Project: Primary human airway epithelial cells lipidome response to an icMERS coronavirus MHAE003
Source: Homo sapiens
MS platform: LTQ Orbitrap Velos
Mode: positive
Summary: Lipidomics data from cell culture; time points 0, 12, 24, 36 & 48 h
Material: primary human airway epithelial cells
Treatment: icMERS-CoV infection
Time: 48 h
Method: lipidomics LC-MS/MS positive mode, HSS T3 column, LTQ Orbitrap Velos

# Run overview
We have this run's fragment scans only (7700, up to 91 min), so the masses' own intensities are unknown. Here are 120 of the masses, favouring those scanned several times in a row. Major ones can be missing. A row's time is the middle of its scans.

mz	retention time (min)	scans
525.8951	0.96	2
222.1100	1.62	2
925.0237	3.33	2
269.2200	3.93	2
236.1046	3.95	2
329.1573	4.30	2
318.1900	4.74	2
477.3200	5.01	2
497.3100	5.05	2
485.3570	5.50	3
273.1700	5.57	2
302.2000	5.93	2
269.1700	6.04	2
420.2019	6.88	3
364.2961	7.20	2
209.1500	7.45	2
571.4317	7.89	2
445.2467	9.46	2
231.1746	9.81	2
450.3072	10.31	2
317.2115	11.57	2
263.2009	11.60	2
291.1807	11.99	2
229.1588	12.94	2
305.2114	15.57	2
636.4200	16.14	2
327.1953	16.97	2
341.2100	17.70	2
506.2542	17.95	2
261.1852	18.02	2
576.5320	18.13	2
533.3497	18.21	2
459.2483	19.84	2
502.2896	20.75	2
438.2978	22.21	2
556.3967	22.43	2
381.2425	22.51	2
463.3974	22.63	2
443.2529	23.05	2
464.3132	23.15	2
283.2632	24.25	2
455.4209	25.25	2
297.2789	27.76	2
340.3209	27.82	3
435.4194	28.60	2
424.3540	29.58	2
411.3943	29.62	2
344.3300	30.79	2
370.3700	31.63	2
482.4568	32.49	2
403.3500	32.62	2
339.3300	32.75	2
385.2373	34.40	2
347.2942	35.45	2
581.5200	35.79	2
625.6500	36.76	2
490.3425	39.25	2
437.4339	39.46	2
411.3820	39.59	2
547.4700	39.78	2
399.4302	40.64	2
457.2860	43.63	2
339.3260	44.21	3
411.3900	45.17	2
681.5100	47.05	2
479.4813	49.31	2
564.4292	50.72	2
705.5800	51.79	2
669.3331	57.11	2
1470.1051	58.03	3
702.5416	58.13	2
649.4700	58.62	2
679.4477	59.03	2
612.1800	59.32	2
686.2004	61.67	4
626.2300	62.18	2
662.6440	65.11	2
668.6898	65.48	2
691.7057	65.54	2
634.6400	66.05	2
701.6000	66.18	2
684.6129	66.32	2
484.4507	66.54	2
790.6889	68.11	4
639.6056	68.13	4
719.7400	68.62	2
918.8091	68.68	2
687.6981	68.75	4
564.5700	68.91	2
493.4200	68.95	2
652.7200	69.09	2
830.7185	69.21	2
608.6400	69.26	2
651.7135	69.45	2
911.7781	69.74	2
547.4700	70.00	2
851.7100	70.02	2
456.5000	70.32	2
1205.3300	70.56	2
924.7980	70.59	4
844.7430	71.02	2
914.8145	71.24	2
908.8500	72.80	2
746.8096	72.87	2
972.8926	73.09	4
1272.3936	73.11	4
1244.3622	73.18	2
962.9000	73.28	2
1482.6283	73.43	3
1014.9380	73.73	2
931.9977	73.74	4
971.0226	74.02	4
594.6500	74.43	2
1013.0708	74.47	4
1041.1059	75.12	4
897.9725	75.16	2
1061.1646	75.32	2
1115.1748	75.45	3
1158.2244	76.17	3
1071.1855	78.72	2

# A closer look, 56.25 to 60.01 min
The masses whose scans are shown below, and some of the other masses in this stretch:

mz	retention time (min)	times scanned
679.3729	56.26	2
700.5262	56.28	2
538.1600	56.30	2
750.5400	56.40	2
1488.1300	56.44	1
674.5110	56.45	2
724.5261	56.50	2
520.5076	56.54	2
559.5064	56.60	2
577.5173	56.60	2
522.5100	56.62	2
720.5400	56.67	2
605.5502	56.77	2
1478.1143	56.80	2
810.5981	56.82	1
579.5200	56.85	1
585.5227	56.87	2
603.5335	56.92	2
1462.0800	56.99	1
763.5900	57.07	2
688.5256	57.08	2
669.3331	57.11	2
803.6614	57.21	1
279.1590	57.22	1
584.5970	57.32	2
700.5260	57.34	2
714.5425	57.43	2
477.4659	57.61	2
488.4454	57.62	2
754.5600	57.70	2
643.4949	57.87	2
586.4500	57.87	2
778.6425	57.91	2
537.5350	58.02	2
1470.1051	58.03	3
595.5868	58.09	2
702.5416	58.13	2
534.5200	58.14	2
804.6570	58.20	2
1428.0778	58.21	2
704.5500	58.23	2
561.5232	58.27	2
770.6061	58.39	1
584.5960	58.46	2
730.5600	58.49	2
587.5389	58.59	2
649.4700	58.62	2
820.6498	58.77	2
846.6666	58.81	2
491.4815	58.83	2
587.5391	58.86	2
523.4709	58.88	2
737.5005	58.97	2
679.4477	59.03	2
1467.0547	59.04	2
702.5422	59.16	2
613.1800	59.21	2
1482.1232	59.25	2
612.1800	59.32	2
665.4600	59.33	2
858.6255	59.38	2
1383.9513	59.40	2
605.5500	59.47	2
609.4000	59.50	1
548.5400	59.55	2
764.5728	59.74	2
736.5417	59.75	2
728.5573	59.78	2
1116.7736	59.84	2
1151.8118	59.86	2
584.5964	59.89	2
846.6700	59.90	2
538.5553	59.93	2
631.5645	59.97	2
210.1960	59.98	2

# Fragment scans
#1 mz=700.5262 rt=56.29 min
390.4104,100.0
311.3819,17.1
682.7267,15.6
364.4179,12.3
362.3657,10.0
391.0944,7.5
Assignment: Best ion formula, uncertain: C39H75NO7P+.
Assigned peaks:
  390.4104 = C27H52N+

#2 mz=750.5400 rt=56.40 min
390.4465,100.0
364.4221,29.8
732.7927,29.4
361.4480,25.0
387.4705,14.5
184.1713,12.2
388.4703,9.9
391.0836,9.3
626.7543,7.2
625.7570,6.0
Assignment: The ion is C43H77NO7P+. This scan alone may not settle the call. Much of the strong signal is not assigned to this ion.

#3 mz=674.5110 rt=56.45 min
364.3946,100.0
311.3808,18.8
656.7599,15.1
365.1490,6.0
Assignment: Best ion formula, uncertain: C37H73NO7P+.
Assigned peaks:
  364.3946 = C25H50N+

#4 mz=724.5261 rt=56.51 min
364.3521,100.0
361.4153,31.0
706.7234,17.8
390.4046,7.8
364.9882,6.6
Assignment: Best ion formula, uncertain: C41H75NO7P+. This scan alone may not settle the call. Much of the strong signal is not assigned to this ion.

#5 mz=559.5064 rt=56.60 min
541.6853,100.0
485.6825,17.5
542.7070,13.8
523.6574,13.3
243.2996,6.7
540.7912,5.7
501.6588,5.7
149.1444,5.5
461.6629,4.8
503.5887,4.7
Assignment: The ion is C37H67O3+. This ion alone may not settle the call. Much of the strong signal is not assigned to this ion.

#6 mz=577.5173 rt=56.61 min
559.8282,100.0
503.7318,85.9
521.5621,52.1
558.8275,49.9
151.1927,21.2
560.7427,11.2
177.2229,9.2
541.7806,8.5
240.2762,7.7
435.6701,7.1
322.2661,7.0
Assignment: The ion is C37H69O4+. This scan alone may not settle the call.

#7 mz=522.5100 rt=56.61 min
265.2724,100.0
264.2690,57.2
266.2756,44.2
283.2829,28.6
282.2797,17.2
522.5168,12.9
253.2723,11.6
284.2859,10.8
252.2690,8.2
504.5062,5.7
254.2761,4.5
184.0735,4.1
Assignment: Reads as inorganic or metal-containing ion. This scan alone may not settle the call.

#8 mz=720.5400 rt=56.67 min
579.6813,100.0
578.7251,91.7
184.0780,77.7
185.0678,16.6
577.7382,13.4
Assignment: Best ion formula, uncertain: C42H74NO8+. Much of the strong signal is not assigned to this ion.

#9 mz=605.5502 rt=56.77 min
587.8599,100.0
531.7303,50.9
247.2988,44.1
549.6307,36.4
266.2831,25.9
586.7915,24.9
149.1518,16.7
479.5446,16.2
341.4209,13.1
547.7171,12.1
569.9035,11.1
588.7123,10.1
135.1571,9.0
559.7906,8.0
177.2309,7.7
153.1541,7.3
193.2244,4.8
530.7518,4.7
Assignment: The ion is C39H73O4+. This scan alone may not settle the call.

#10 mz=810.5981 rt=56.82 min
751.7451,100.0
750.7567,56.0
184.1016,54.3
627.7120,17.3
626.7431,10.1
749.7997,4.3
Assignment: Best ion formula, uncertain: C46H85NO8P+. Much of the strong signal is not assigned to this ion.

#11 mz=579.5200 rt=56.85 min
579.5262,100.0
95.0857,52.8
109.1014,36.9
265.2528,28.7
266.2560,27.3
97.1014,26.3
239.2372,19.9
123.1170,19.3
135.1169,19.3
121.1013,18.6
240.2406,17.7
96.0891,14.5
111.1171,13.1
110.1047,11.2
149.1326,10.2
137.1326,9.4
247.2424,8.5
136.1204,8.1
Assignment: Fragments with one fitting formula: 149.1326 C11H17+, 137.1326 C10H17+, 135.1169 C10H15+, 123.1170 C9H15+, 121.1013 C9H13+, 111.1171 C8H15+, 109.1014 C8H13+, 97.1014 C7H13+, 95.0857 C7H11+.

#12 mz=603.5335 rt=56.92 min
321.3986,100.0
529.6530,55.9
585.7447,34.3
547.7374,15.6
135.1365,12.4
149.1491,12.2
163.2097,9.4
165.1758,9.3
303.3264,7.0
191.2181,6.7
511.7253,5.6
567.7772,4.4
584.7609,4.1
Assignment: The ion is C39H71O4+. This scan alone may not settle the call.

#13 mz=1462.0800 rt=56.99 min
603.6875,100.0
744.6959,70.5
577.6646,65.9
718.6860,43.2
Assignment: Best ion formula, uncertain: C78H156N2NaO16P2+. This ion alone may not settle the call. Much of the strong signal is not assigned to this ion.

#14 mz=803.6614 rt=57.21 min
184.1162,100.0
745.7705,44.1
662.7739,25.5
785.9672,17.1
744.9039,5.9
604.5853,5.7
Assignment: Best ion formula, uncertain: C45H92N2O7P+. This scan alone may not settle the call. Much of the strong signal is not assigned to this ion.

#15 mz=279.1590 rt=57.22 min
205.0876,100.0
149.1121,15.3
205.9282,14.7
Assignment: C16H23O4+; most likely C16H22O4 as [M+H]+. No structure assigned.
Assigned peaks:
  205.0876 = C12H13O3+ loss of C4H10O

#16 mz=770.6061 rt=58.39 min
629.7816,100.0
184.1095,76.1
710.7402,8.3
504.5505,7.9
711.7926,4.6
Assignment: Best ion formula, uncertain: C44H85NO7P+. Much of the strong signal is not assigned to this ion.

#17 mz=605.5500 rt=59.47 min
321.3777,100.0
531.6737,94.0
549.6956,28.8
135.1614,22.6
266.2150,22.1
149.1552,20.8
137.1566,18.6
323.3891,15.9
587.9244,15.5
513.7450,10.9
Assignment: The ion is C39H73O4+. This scan alone may not settle the call.

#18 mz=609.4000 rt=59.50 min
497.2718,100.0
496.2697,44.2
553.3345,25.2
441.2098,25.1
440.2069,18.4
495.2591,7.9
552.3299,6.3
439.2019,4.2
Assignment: Best ion formula, uncertain: C38H56O4P+. What was isolated is the M+2 isotope of that ion.

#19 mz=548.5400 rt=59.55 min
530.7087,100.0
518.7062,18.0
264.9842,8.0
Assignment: The ion is C36H70NO2+. This scan alone may not settle the call. Much of the strong signal is not assigned to this ion.

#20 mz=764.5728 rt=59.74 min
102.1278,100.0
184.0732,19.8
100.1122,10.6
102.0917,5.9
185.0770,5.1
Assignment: Fragments with one fitting formula: 102.1278 C6H16N+, 100.1122 C6H14N+.

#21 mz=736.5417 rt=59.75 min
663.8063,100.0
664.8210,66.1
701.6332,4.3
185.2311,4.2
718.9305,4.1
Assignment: Best ion formula, uncertain: C51H71NNaO+. This scan alone may not settle the call. Much of the strong signal is not assigned to this ion.

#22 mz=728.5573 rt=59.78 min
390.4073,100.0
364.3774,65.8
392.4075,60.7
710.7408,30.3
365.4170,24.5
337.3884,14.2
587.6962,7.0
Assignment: Tentatively the lipid PE 36:1 (C41H80NO8P, [M+H-H2O]+). Much of the strong signal is not assigned to this ion.

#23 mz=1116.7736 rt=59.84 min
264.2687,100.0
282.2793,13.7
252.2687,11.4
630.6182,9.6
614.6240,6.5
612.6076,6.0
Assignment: [M+H-H2O]+ of C60H111NO18; a weak lead is iGb3Cer d18:1/24:1, CCCCCCCCC=CCCCCCCCCCCCCCC(=O)NC(COC1OC(CO)C(OC2OC(CO)C(O)C(OC3OC(CO)C(O)C(O)C3O)C2O)C(O)C1O)C(O)C=CCCCCCCCCCCCCC or something close to it. Class: Sphingolipids.
Assigned peaks:
  630.6182 = C42H80NO2+
  614.6240 = C42H80NO+
  282.2793 = C18H36NO+
  264.2687 = C18H34N+
  252.2687 = C17H34N+

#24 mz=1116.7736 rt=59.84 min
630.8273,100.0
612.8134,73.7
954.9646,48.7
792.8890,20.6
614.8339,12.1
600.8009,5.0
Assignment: Best ion formula, uncertain: C60H110NO17+. This scan alone may not settle the call. Much of the strong signal is not assigned to this ion.

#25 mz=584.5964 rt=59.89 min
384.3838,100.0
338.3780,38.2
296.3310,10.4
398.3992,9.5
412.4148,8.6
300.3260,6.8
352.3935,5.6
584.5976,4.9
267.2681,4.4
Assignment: Best ion formula, uncertain: C37H78NO3+.
Assigned peaks:
  584.5976 = precursor
  412.4148 = C26H54NO2+ loss of C11H24O
  398.3992 = C25H52NO2+ loss of C12H26O
  384.3838 = C24H50NO2+
  352.3935 = C24H50N+
  338.3780 = C23H48N+
  300.3260 = C19H42NO+
  296.3310 = C20H42N+
  267.2681 = C18H35O+

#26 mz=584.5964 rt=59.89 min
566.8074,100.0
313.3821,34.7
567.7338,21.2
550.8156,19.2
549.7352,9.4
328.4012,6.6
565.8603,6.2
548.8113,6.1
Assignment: Best ion formula, uncertain: C37H78NO3+. This scan alone may not settle the call. Much of the strong signal is not assigned to this ion.

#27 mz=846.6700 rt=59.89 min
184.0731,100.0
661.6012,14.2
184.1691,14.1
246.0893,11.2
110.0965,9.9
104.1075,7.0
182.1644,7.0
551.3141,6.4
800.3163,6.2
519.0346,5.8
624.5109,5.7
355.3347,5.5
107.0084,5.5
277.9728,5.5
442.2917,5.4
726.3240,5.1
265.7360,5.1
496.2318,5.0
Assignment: Fragments with one fitting formula: 110.0965 C7H12N+, 104.1075 C5H14NO+.

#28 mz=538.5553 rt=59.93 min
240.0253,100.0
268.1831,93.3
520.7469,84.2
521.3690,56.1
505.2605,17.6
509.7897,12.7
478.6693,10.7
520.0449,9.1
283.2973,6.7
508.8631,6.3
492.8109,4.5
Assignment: Best ion formula, uncertain: C35H72NO2+.

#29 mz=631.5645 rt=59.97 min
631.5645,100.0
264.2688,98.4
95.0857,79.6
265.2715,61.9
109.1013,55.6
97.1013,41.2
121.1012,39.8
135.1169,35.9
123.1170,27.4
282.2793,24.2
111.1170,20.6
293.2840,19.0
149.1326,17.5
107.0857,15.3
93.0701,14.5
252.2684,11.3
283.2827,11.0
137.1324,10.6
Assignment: Best ion formula, uncertain: C41H75O4+. This scan alone may not settle the call.
Assigned peaks:
  631.5645 = precursor
  293.2840 = C20H37O+
  149.1326 = C11H17+
  137.1324 = C10H17+
  135.1169 = C10H15+
  123.1170 = C9H15+
  121.1012 = C9H13+
  111.1170 = C8H15+
  109.1013 = C8H13+
  107.0857 = C8H11+
  97.1013 = C7H13+
  95.0857 = C7H11+
  93.0701 = C7H9+

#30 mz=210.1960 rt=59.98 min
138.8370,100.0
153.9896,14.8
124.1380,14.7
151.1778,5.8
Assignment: The ion is C12H24N3+. This scan alone may not settle the call. Much of the strong signal is not assigned to this ion.

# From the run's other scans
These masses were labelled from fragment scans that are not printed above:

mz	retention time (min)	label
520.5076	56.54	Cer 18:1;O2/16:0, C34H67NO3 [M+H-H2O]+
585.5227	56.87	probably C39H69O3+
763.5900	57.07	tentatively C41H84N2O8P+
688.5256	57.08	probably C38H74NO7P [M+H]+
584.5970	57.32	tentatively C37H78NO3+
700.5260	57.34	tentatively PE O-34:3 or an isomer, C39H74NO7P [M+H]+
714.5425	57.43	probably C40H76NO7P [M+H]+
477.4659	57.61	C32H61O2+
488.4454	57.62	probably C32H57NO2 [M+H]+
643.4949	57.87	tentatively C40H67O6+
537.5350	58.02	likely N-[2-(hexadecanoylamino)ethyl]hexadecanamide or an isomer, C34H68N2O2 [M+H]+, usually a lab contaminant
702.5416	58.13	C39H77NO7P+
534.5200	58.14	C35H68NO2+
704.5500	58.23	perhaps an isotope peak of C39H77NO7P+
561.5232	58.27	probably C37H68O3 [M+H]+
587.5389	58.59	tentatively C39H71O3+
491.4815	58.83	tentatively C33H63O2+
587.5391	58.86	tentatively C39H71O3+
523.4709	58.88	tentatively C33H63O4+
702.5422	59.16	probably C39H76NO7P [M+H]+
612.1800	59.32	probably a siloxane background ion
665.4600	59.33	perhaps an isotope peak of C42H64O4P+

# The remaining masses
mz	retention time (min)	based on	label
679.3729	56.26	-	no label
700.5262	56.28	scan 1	tentatively C39H75NO7P+
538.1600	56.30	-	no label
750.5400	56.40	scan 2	probably C43H77NO7P+ (the spectrum may be mixed)
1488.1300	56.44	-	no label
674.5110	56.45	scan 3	tentatively C37H73NO7P+
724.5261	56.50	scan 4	tentatively C41H75NO7P+ (the spectrum may be mixed)
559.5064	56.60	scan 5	probably C37H67O3+ (the spectrum may be mixed)
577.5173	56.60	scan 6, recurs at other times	probably C37H69O4+ (perhaps background, or a peak's tail)
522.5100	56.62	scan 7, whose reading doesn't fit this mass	no label
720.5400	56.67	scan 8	tentatively C42H74NO8+ (the spectrum may be mixed)
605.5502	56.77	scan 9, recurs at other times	probably C39H73O4+ (perhaps background, or a peak's tail)
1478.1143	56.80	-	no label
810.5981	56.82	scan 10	tentatively C46H85NO8P+ (the spectrum may be mixed)
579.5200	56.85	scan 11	no label
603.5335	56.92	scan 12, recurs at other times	probably C39H71O4+ (perhaps background, or a peak's tail)
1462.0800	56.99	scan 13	tentatively C78H156N2NaO16P2+ (the spectrum may be mixed)
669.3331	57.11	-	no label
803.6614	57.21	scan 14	tentatively C45H92N2O7P+ (the spectrum may be mixed)
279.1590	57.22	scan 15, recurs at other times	probably C16H22O4 [M+H]+ (perhaps background, or a peak's tail)
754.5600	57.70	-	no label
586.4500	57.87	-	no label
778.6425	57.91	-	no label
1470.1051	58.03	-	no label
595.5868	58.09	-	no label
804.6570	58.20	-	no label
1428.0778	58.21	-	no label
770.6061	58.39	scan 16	tentatively C44H85NO7P+ (the spectrum may be mixed)
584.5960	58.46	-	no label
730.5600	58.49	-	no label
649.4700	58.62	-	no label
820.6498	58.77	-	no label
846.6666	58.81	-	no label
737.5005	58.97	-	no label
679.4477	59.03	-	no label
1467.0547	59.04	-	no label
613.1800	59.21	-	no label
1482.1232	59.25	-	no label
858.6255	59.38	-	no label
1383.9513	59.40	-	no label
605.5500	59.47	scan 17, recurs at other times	probably C39H73O4+ (perhaps background, or a peak's tail)
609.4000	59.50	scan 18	perhaps an isotope peak of C38H56O4P+
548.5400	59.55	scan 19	probably C36H70NO2+ (the spectrum may be mixed)
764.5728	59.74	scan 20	no label
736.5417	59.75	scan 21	tentatively C51H71NNaO+ (the spectrum may be mixed)
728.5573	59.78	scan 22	tentatively PE 36:1, C41H80NO8P [M+H-H2O]+ (the spectrum may be mixed)
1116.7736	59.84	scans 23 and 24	tentatively iGb3Cer d18:1/24:1 or an isomer, C60H111NO18 [M+H-H2O]+
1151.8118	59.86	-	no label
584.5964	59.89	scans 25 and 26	tentatively C37H78NO3+
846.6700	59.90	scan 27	no label
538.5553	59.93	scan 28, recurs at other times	tentatively C35H72NO2+ (perhaps background, or a peak's tail)
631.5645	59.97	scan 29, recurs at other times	tentatively C41H75O4+ (perhaps background, or a peak's tail)
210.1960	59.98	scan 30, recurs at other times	probably C12H24N3+ (the spectrum may be mixed) (perhaps background, or a peak's tail)